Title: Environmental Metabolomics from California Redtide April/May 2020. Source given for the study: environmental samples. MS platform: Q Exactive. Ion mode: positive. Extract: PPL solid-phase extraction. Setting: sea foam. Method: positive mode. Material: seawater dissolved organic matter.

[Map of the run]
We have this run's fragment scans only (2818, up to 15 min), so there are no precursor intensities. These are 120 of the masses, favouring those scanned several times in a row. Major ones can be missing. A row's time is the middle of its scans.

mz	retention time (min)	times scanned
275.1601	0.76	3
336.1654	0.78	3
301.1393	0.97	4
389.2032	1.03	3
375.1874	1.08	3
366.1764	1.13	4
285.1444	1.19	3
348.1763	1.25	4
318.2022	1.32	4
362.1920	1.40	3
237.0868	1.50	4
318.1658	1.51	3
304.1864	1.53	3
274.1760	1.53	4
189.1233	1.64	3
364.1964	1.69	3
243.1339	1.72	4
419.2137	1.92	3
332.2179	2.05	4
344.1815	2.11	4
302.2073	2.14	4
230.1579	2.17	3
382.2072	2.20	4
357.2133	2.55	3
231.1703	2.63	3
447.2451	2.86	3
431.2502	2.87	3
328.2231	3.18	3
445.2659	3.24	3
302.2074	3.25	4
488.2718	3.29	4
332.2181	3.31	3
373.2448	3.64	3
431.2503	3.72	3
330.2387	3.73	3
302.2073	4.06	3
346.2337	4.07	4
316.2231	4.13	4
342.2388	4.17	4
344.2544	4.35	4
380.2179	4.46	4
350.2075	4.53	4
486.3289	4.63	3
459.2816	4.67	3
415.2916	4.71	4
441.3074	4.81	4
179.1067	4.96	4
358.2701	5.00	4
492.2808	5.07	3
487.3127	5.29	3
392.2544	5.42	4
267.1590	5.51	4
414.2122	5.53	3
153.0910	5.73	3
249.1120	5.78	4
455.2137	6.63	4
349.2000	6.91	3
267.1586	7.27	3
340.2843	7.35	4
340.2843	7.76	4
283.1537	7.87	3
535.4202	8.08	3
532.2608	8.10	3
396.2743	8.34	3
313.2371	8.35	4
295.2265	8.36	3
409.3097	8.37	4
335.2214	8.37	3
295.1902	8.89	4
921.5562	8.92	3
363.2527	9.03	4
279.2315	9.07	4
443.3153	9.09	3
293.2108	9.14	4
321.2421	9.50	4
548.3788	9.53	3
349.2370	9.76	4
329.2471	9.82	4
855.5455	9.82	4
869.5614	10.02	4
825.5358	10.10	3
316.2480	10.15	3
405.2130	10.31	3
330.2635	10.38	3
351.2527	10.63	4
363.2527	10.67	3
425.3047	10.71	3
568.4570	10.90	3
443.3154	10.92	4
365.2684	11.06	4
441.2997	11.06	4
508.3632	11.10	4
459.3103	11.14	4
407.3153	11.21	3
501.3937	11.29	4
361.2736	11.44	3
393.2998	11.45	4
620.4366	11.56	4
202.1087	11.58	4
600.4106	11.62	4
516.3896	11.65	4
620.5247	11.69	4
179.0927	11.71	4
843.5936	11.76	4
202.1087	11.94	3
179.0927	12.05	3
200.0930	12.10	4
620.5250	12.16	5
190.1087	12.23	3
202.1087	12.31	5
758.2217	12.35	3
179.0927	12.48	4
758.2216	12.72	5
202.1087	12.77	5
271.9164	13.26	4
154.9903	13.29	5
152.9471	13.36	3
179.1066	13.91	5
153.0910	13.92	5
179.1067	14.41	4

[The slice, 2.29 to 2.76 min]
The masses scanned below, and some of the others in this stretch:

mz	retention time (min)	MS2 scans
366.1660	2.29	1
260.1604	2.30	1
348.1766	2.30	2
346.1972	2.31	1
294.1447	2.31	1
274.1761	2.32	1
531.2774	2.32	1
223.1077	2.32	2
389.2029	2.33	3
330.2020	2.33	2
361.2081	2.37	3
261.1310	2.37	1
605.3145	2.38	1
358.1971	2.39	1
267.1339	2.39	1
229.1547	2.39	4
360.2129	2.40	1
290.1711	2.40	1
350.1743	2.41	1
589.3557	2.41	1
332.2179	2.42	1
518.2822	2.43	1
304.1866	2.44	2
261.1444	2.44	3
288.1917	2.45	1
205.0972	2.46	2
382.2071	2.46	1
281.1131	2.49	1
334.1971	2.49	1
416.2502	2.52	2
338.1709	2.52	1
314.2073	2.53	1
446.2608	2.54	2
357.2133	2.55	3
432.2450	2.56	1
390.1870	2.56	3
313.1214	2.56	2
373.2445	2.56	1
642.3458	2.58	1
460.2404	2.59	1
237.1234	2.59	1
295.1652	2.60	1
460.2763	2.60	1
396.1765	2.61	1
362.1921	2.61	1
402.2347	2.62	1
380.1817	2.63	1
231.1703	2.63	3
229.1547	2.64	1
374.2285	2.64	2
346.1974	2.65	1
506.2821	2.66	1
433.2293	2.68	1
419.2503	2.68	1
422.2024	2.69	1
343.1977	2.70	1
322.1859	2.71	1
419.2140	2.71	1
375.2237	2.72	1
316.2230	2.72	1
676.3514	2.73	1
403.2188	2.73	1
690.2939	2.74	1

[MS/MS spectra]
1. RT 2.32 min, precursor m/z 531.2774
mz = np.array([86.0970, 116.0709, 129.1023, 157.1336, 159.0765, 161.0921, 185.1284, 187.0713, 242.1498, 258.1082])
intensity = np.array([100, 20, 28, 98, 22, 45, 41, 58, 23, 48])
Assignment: Fragments with one fitting formula: 161.0921 C6H13N2O3+, 159.0765 C6H11N2O3+, 157.1336 C8H17N2O+, 129.1023 C6H13N2O+, 86.0970 C5H12N+.

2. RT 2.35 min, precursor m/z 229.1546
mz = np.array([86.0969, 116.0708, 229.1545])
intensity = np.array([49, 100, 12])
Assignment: Assigned product ions: 116.0708 C5H10NO2+, 86.0969 C5H12N+. C11H21N2O3+; most likely C11H20N2O3 as [M+H]+. No structure assigned. Likely class: Carboxylic acids and derivatives.
Possible structures for C11H20N2O3 [M+H]+ (probability): H-Ile-Pro-OH, CCC(C)C(N)C(=O)N1CCCC1C(=O)O 0.29; Leucylproline, CC(C)CC(N)C(=O)N1CCCC1C(=O)O 0.17; none of these 0.54

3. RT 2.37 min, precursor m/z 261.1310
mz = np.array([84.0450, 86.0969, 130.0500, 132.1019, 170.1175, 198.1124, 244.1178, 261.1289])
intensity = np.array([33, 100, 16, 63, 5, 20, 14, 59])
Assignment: Fragments with one fitting formula: 170.1175 C9H16NO2+, 132.1019 C6H14NO2+, 86.0969 C5H12N+, 84.0450 C4H6NO+.

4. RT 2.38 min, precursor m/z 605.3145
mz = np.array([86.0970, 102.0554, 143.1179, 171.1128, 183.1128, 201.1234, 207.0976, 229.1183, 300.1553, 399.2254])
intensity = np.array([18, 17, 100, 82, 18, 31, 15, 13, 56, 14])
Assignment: Formula candidates: C25H45N6O11+, score 0.39. Fragments with one fitting formula: 171.1128 C8H15N2O2+, 143.1179 C7H15N2O+, 102.0554 C4H8NO2+, 86.0970 C5H12N+.

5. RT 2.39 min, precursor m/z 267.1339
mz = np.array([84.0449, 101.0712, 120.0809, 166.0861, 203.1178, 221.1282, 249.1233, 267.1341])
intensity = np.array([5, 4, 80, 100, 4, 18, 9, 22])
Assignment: Fragment formulas: 166.0861 C9H12NO2+, 120.0809 C8H10N+. Likely H-Thr-Phe-OH, CC(O)C(N)C(=O)NC(Cc1ccccc1)C(=O)O or a close isomer (C13H18N2O4, [M+H]+). Likely class: Carboxylic acids and derivatives.

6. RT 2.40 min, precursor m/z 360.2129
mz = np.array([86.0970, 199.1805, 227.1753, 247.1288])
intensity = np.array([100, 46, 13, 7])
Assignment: Fragments: 227.1753 C12H23N2O2+, 199.1805 C11H23N2O+, 86.0970 C5H12N+. C16H30N3O6+; most likely C16H29N3O6 as [M+H]+. No structure assigned.
Possible structures for C16H29N3O6 [M+H]+ (probability): Ile-Ile-Asp, CCC(C)C(N)C(=O)NC(C(=O)NC(CC(=O)O)C(=O)O)C(C)CC 0.11; Ile-Leu-Asp, CCC(C)C(N)C(=O)NC(CC(C)C)C(=O)NC(CC(=O)O)C(=O)O 0.09; Leu-Ile-Asp, CCC(C)C(NC(=O)C(N)CC(C)C)C(=O)NC(CC(=O)O)C(=O)O 0.08; Leu-Leu-Asp, CC(C)CC(N)C(=O)NC(CC(C)C)C(=O)NC(CC(=O)O)C(=O)O 0.06; none of these 0.66

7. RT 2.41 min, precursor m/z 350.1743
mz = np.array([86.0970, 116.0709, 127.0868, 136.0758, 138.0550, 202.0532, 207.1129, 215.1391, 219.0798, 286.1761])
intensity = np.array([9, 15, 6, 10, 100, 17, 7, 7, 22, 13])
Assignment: Assigned ions: 219.0798 C8H15N2O3S+, 202.0532 C8H12NO3S+, 138.0550 C7H8NO2+, 116.0709 C5H10NO2+. C14H28N3O5S+; most likely C14H27N3O5S as [M+H]+. No structure assigned.

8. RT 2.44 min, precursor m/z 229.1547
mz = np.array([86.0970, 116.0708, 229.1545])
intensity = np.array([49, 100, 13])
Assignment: Assigned product ions: 116.0708 C5H10NO2+, 86.0970 C5H12N+. C11H21N2O3+; most likely C11H20N2O3 as [M+H]+. No structure assigned. Likely class: Carboxylic acids and derivatives.
Possible structures for C11H20N2O3 [M+H]+ (probability): H-Ile-Pro-OH, CCC(C)C(N)C(=O)N1CCCC1C(=O)O 0.29; Leucylproline, CC(C)CC(N)C(=O)N1CCCC1C(=O)O 0.17; none of these 0.54

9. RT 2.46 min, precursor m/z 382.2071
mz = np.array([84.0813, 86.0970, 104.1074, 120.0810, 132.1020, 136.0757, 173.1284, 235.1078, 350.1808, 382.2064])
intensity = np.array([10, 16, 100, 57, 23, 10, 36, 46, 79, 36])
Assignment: Losses from the precursor: CH4O to 350.1808. Fragments with one fitting formula: 173.1284 C8H17N2O2+, 132.1020 C6H14NO2+, 120.0810 C8H10N+, 104.1074 C5H14NO+, 86.0970 C5H12N+.

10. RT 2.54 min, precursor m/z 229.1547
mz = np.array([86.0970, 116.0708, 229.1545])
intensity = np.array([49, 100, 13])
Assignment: Peaks explained: 116.0708 C5H10NO2+, 86.0970 C5H12N+. C11H21N2O3+; most likely C11H20N2O3 as [M+H]+. No structure assigned. Likely class: Carboxylic acids and derivatives.
Possible structures for C11H20N2O3 [M+H]+ (probability): H-Ile-Pro-OH, CCC(C)C(N)C(=O)N1CCCC1C(=O)O 0.29; Leucylproline, CC(C)CC(N)C(=O)N1CCCC1C(=O)O 0.17; none of these 0.54

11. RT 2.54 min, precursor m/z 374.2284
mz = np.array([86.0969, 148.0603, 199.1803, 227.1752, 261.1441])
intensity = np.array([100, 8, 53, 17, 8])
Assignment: Assigned ions: 261.1441 C11H21N2O5+, 227.1752 C12H23N2O2+, 199.1803 C11H23N2O+, 86.0969 C5H12N+. [M+H]+ of C17H31N3O6; a weak lead is Ile-Ile-Glu, CCC(C)C(N)C(=O)NC(C(=O)NC(CCC(=O)O)C(=O)O)C(C)CC or something close to it.
Possible structures for C17H31N3O6 [M+H]+ (probability): Ile-Ile-Glu, CCC(C)C(N)C(=O)NC(C(=O)NC(CCC(=O)O)C(=O)O)C(C)CC 0.17; Leu-Leu-Glu, CC(C)CC(N)C(=O)NC(CC(C)C)C(=O)NC(CCC(=O)O)C(=O)O 0.10; Ile-Leu-Glu, CCC(C)C(N)C(=O)NC(CC(C)C)C(=O)NC(CCC(=O)O)C(=O)O 0.07; Leu-Ile-Glu, CCC(C)C(NC(=O)C(N)CC(C)C)C(=O)NC(CCC(=O)O)C(=O)O 0.05; none of these 0.61

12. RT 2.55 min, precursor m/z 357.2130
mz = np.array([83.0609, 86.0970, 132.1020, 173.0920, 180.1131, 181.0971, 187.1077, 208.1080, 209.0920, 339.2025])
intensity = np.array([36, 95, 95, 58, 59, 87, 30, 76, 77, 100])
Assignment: Assigned ions: 339.2025 C16H27N4O4+, 132.1020 C6H14NO2+, 86.0970 C5H12N+. C16H29N4O5+; most likely C16H28N4O5 as [M+H]+. No structure assigned.
Possible structures for C16H28N4O5 [M+H]+ (probability): Gln-Pro-Leu, CC(C)CC(NC(=O)C1CCCN1C(=O)C(N)CCC(N)=O)C(=O)O 0.27; Gln-Pro-Ile, CCC(C)C(NC(=O)C1CCCN1C(=O)C(N)CCC(N)=O)C(=O)O 0.15; none of these 0.58

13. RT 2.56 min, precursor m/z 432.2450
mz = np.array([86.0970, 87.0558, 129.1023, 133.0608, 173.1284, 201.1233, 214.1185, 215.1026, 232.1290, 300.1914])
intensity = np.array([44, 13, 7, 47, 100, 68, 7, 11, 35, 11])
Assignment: Assigned ions: 201.1233 C9H17N2O3+, 173.1284 C8H17N2O2+, 133.0608 C4H9N2O3+, 86.0970 C5H12N+. C18H34N5O7+; most likely C18H33N5O7 as [M+H]+. No structure assigned.

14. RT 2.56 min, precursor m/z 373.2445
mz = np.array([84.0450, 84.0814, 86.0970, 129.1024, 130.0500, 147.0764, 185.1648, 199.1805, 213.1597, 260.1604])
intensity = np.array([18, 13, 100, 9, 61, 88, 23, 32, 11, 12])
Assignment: Fragment formulas: 199.1805 C11H23N2O+, 185.1648 C10H21N2O+, 147.0764 C5H11N2O3+, 130.0500 C5H8NO3+, 86.0970 C5H12N+, 84.0450 C4H6NO+. C17H33N4O5+; most likely C17H32N4O5 as [M+H]+. No structure assigned.

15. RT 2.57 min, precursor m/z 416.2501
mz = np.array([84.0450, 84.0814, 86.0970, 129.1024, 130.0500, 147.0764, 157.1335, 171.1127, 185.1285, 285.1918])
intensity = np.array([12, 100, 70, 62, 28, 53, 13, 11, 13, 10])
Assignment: Assigned ions: 185.1285 C9H17N2O2+, 147.0764 C5H11N2O3+, 130.0500 C5H8NO3+, 129.1024 C6H13N2O+, 86.0970 C5H12N+, 84.0814 C5H10N+. C18H34N5O6+; most likely C18H33N5O6 as [M+H]+. No structure assigned.

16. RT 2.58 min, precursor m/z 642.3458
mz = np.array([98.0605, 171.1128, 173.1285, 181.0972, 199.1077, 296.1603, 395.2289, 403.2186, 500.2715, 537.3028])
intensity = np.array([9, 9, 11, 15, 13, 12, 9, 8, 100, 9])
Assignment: Assigned ions: 500.2715 C22H38N5O8+, 199.1077 C9H15N2O3+, 181.0972 C9H13N2O2+. C28H48N7O10+; most likely C28H47N7O10 as [M+H]+. No structure assigned.
Possible structures for C28H47N7O10 [M+H]+ (probability): CC(N)C(=O)NC(C)C(=O)N1CCCC1C(=O)N1CCCC1C(=O)NC(C(=O)NC(C(=O)NC(CO)C(=O)O)C(C)C)C(C)O (in silico) 0.13; none of these 0.87

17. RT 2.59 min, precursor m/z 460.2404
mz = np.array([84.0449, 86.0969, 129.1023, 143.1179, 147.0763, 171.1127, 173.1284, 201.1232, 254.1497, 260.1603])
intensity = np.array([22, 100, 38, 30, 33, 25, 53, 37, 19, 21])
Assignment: Peaks explained: 201.1232 C9H17N2O3+, 173.1284 C8H17N2O2+, 147.0763 C5H11N2O3+, 143.1179 C7H15N2O+, 129.1023 C6H13N2O+, 86.0969 C5H12N+. C19H34N5O8+; most likely C19H33N5O8 as [M+H]+. No structure assigned.

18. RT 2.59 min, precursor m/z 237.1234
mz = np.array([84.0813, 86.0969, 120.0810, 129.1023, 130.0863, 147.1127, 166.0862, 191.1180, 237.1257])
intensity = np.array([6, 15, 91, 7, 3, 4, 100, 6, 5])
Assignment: Fragment formulas: 166.0862 C9H12NO2+, 120.0810 C8H10N+. C12H17N2O3+; most likely C12H16N2O3 as [M+H]+. No structure assigned. Likely class: Carboxylic acids and derivatives.
Possible structures for C12H16N2O3 [M+H]+ (probability): Ala-phe, CC(N)C(=O)NC(Cc1ccccc1)C(=O)O 0.30; none of these 0.70

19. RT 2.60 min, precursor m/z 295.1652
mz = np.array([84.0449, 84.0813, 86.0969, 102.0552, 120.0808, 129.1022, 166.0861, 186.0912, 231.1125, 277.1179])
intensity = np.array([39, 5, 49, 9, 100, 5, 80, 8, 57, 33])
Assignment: [M+H]+ of C15H22N2O4; a weak lead is H-Leu-Tyr-OH, CC(C)CC(N)C(=O)NC(Cc1ccc(O)cc1)C(=O)O or something close to it. Likely class: Carboxylic acids and derivatives. This scan alone may not settle the call.

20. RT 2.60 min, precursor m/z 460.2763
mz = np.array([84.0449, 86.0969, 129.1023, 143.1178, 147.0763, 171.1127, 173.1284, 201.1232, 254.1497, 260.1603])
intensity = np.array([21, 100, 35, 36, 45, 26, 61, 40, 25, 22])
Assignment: C20H38N5O7+; most likely C20H37N5O7 as [M+H]+. No structure assigned.

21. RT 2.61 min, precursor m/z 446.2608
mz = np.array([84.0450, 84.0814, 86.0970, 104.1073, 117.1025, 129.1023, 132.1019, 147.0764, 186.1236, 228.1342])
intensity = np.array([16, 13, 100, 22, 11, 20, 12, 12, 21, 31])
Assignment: Best ion formula, uncertain: C19H36N5O7+. This ion alone may not settle the call.

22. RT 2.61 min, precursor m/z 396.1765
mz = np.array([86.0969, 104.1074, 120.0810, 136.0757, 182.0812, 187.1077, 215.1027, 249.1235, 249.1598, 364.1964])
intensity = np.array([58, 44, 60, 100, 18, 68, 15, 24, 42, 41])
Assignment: Assigned product ions: 187.1077 C8H15N2O3+, 136.0757 C8H10NO+, 120.0810 C8H10N+. [M+H]+ of C18H25N3O7; a weak lead is Val-Asp-Tyr, CC(C)C(N)C(=O)NC(CC(=O)O)C(=O)NC(Cc1ccc(O)cc1)C(=O)O or something close to it. Likely class: Polypeptides.
Possible structures for C18H25N3O7 [M+H]+ (probability): Val-Asp-Tyr, CC(C)C(N)C(=O)NC(CC(=O)O)C(=O)NC(Cc1ccc(O)cc1)C(=O)O 0.18; none of these 0.82

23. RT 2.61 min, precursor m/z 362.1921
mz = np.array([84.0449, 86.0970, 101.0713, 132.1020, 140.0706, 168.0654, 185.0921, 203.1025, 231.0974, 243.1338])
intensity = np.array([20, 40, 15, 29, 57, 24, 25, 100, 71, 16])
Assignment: Peaks explained: 231.0974 C9H15N2O5+, 203.1025 C8H15N2O4+, 140.0706 C7H10NO2+, 86.0970 C5H12N+. C15H28N3O7+; most likely C15H27N3O7 as [M+H]+. No structure assigned. Likely class: Polypeptides.
Possible structures for C15H27N3O7 [M+H]+ (probability): Thr-Glu-Leu, CC(C)CC(NC(=O)C(CCC(=O)O)NC(=O)C(N)C(C)O)C(=O)O 0.25; Thr-Glu-Ile, CCC(C)C(NC(=O)C(CCC(=O)O)NC(=O)C(N)C(C)O)C(=O)O 0.09; none of these 0.66

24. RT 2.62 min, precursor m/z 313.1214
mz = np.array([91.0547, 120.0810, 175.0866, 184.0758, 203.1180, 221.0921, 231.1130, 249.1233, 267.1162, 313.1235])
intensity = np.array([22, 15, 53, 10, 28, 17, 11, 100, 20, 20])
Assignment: Assigned product ions: 249.1233 C13H17N2O3+, 175.0866 C10H11N2O+. C14H21N2O4S+; most likely C14H20N2O4S as [M+H]+. No structure assigned. Likely class: Carboxylic acids and derivatives.
Possible structures for C14H20N2O4S [M+H]+ (probability): CS(=O)CCC(N)C(=O)NC(Cc1ccccc1)C(=O)O (in silico) 0.22; none of these 0.78

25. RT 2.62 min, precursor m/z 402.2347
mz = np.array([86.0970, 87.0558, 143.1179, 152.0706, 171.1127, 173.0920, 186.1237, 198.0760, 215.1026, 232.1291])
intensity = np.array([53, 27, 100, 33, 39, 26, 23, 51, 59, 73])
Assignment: Fragments: 232.1291 C9H18N3O4+, 215.1026 C9H15N2O4+, 143.1179 C7H15N2O+. C17H32N5O6+; most likely C17H31N5O6 as [M+H]+. No structure assigned. Likely class: Polypeptides.
Possible structures for C17H31N5O6 [M+H]+ (probability): CCC(C)C(NC(=O)CN)C(=O)NC(CC(N)=O)C(=O)NC(C(=O)O)C(C)C (in silico) 0.09; CC(C)CC(NC(=O)CN)C(=O)NC(CC(N)=O)C(=O)NC(C(=O)O)C(C)C (in silico) 0.05; none of these 0.86

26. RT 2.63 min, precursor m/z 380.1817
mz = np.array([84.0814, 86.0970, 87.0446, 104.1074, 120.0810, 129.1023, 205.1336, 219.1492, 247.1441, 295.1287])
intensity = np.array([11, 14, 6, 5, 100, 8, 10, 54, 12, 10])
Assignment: Formula candidates: C18H26N3O6+, score 0.89. If right, neutral C18H25N3O6, [M+H]+. If C18H26N3O6+: peaks explained: 219.1492 C13H19N2O+, 120.0810 C8H10N+, 86.0970 C5H12N+.

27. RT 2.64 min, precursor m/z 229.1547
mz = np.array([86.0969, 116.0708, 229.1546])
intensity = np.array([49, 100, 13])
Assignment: Fragment formulas: 116.0708 C5H10NO2+, 86.0969 C5H12N+. [M+H]+ of C11H20N2O3; a weak lead is H-Ile-Pro-OH, CCC(C)C(N)C(=O)N1CCCC1C(=O)O or something close to it. Likely class: Carboxylic acids and derivatives.
Possible structures for C11H20N2O3 [M+H]+ (probability): H-Ile-Pro-OH, CCC(C)C(N)C(=O)N1CCCC1C(=O)O 0.18; Leucylproline, CC(C)CC(N)C(=O)N1CCCC1C(=O)O 0.14; none of these 0.68

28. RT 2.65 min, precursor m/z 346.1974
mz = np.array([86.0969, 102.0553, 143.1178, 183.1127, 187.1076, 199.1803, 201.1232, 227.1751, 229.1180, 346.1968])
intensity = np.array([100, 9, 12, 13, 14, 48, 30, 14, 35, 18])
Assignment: Assigned product ions: 229.1180 C10H17N2O4+, 227.1751 C12H23N2O2+, 201.1232 C9H17N2O3+, 199.1803 C11H23N2O+, 187.1076 C8H15N2O3+, 86.0969 C5H12N+. C15H28N3O6+; most likely C15H27N3O6 as [M+H]+. No structure assigned.
Possible structures for C15H27N3O6 [M+H]+ (probability): Leu-Asp-Val, CC(C)CC(N)C(=O)NC(CC(=O)O)C(=O)NC(C(=O)O)C(C)C 0.16; Ile-Asp-Val, CCC(C)C(N)C(=O)NC(CC(=O)O)C(=O)NC(C(=O)O)C(C)C 0.06; Glu-Val-Val, CC(C)C(NC(=O)C(NC(=O)C(N)CCC(=O)O)C(C)C)C(=O)O 0.05; Asp-Leu-Val, CC(C)CC(NC(=O)C(N)CC(=O)O)C(=O)NC(C(=O)O)C(C)C 0.04; none of these 0.69

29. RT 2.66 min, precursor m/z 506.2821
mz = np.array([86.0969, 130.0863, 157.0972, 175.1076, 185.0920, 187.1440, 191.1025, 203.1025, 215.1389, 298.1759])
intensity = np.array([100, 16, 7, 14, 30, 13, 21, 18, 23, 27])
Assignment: Peaks explained: 298.1759 C14H24N3O4+, 215.1389 C10H19N2O3+, 203.1025 C8H15N2O4+, 191.1025 C7H15N2O4+, 185.0920 C8H13N2O3+, 86.0969 C5H12N+. Best ion formula, uncertain: C21H40N5O9+.
Possible structures for C21H39N5O9 [M+H]+ (probability): CC(C)CC(NC(=O)C(NC(=O)C(N)C(C)O)C(C)O)C(=O)NC(C(=O)NC(C)C(=O)O)C(C)O (in silico) 0.11; none of these 0.89

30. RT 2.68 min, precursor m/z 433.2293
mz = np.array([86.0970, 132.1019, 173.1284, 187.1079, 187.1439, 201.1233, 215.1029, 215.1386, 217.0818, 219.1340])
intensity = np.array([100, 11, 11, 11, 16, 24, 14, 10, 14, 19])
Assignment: Peaks explained: 219.1340 C9H19N2O4+, 217.0818 C8H13N2O5+, 215.1029 C9H15N2O4+, 201.1233 C9H17N2O3+, 187.1439 C9H19N2O2+, 86.0970 C5H12N+. C18H33N4O8+; most likely C18H32N4O8 as [M+H]+. No structure assigned.

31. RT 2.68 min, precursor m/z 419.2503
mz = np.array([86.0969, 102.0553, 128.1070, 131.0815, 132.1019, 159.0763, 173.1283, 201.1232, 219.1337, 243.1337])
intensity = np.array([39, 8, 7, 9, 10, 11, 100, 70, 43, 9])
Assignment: C18H35N4O7+; most likely C18H34N4O7 as [M+H]+. No structure assigned. This scan alone may not settle the call.

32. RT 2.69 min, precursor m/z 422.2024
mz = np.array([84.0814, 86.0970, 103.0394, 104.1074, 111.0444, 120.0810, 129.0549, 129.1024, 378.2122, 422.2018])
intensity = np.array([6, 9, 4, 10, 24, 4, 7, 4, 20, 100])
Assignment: Assigned product ions: 378.2122 C17H32NO8+, 129.0549 C6H9O3+, 111.0444 C6H7O2+, 103.0394 C4H7O3+. The ion is best explained as C18H32NO10+.

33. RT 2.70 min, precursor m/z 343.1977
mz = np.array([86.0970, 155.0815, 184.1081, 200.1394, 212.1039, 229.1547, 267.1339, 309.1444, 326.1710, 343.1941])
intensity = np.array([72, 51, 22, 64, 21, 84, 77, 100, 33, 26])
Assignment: Assigned product ions: 267.1339 C13H19N2O4+, 229.1547 C11H21N2O3+, 86.0970 C5H12N+. Composition C15H27N4O5+; not identified further. Likely class: Carboxylic acids and derivatives.

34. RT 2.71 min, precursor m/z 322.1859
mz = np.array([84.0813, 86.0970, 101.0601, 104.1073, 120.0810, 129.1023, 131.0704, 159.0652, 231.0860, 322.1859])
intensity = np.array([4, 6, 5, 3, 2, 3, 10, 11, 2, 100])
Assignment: Formula candidates: C14H28NO7+, score 0.70. Fragments with one fitting formula: 159.0652 C7H11O4+, 131.0704 C6H11O3+, 101.0601 C5H9O2+, 86.0970 C5H12N+, 84.0813 C5H10N+.

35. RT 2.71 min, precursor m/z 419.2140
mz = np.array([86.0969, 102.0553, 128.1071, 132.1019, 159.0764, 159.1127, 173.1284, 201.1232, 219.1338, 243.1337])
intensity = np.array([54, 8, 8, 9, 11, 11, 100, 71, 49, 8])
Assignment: Fragments with one fitting formula: 173.1284 C8H17N2O2+, 159.1127 C7H15N2O2+, 159.0764 C6H11N2O3+, 132.1019 C6H14NO2+, 86.0969 C5H12N+.

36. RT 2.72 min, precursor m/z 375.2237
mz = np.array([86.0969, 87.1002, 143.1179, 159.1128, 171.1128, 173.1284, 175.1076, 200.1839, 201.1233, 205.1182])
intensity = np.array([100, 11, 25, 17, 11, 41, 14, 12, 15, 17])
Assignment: Assigned ions: 173.1284 C8H17N2O2+, 86.0969 C5H12N+. C16H31N4O6+; most likely C16H30N4O6 as [M+H]+. No structure assigned.

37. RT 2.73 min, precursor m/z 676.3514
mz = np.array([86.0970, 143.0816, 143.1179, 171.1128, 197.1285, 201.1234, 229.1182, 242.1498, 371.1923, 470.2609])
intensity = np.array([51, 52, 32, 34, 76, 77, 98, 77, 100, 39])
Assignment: Fragments with one fitting formula: 171.1128 C8H15N2O2+, 143.1179 C7H15N2O+, 143.0816 C6H11N2O2+, 86.0970 C5H12N+.

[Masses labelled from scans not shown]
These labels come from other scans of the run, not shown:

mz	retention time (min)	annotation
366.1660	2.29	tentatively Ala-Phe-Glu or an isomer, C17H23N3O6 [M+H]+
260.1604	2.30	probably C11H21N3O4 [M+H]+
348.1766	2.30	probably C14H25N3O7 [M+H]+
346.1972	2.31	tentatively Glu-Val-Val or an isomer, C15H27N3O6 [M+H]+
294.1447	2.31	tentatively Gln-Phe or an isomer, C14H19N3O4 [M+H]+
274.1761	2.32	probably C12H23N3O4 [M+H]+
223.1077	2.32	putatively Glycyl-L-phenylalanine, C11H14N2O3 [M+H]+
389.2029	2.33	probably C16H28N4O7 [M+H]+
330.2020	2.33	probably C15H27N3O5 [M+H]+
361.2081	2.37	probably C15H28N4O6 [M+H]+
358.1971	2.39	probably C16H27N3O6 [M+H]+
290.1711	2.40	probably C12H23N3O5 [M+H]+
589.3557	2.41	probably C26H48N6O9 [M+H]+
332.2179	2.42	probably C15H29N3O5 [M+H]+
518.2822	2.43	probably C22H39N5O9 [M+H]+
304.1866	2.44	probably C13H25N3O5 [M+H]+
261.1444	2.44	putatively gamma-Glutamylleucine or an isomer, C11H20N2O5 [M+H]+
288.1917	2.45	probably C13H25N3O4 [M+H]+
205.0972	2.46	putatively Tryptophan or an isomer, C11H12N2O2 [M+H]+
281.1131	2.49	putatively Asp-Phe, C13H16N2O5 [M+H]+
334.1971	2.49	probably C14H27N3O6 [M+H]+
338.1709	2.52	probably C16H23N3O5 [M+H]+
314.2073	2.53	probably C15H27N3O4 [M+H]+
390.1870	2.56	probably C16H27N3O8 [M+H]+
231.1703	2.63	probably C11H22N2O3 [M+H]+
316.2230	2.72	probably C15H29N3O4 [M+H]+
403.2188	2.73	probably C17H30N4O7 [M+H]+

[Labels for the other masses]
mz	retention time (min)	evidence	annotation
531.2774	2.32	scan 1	unlabelled
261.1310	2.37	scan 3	unlabelled
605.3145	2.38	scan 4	unlabelled
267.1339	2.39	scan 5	likely H-Thr-Phe-OH or an isomer, C13H18N2O4 [M+H]+
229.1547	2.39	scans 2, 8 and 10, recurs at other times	probably C11H20N2O3 [M+H]+ (perhaps background, or a peak's tail)
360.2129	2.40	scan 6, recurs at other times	probably C16H29N3O6 [M+H]+ (perhaps background, or a peak's tail)
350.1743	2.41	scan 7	probably C14H27N3O5S [M+H]+
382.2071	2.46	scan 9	unlabelled
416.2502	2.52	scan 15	probably C18H33N5O6 [M+H]+
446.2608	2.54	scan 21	tentatively C19H36N5O7+
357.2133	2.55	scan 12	probably C16H28N4O5 [M+H]+
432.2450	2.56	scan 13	probably C18H33N5O7 [M+H]+
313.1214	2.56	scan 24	probably C14H20N2O4S [M+H]+
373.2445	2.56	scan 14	probably C17H32N4O5 [M+H]+
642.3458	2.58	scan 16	probably C28H47N7O10 [M+H]+
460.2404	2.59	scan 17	probably C19H33N5O8 [M+H]+
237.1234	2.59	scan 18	probably C12H16N2O3 [M+H]+
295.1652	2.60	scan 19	tentatively H-Leu-Tyr-OH or an isomer, C15H22N2O4 [M+H]+
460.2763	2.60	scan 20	probably C20H37N5O7 [M+H]+
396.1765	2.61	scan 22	tentatively Val-Asp-Tyr or an isomer, C18H25N3O7 [M+H]+
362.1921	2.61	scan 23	probably C15H27N3O7 [M+H]+
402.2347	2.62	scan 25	probably C17H31N5O6 [M+H]+
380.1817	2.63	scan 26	unlabelled
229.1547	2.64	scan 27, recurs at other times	tentatively H-Ile-Pro-OH or an isomer, C11H20N2O3 [M+H]+ (perhaps background, or a peak's tail)
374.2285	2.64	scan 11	tentatively Ile-Ile-Glu or an isomer, C17H31N3O6 [M+H]+
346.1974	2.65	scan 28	probably C15H27N3O6 [M+H]+
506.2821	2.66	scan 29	tentatively C21H40N5O9+
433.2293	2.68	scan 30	probably C18H32N4O8 [M+H]+
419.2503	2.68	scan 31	probably C18H34N4O7 [M+H]+
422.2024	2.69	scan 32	C18H32NO10+
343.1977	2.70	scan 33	C15H27N4O5+
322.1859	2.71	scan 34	unlabelled
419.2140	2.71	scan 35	unlabelled
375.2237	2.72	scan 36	probably C16H30N4O6 [M+H]+
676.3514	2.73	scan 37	unlabelled
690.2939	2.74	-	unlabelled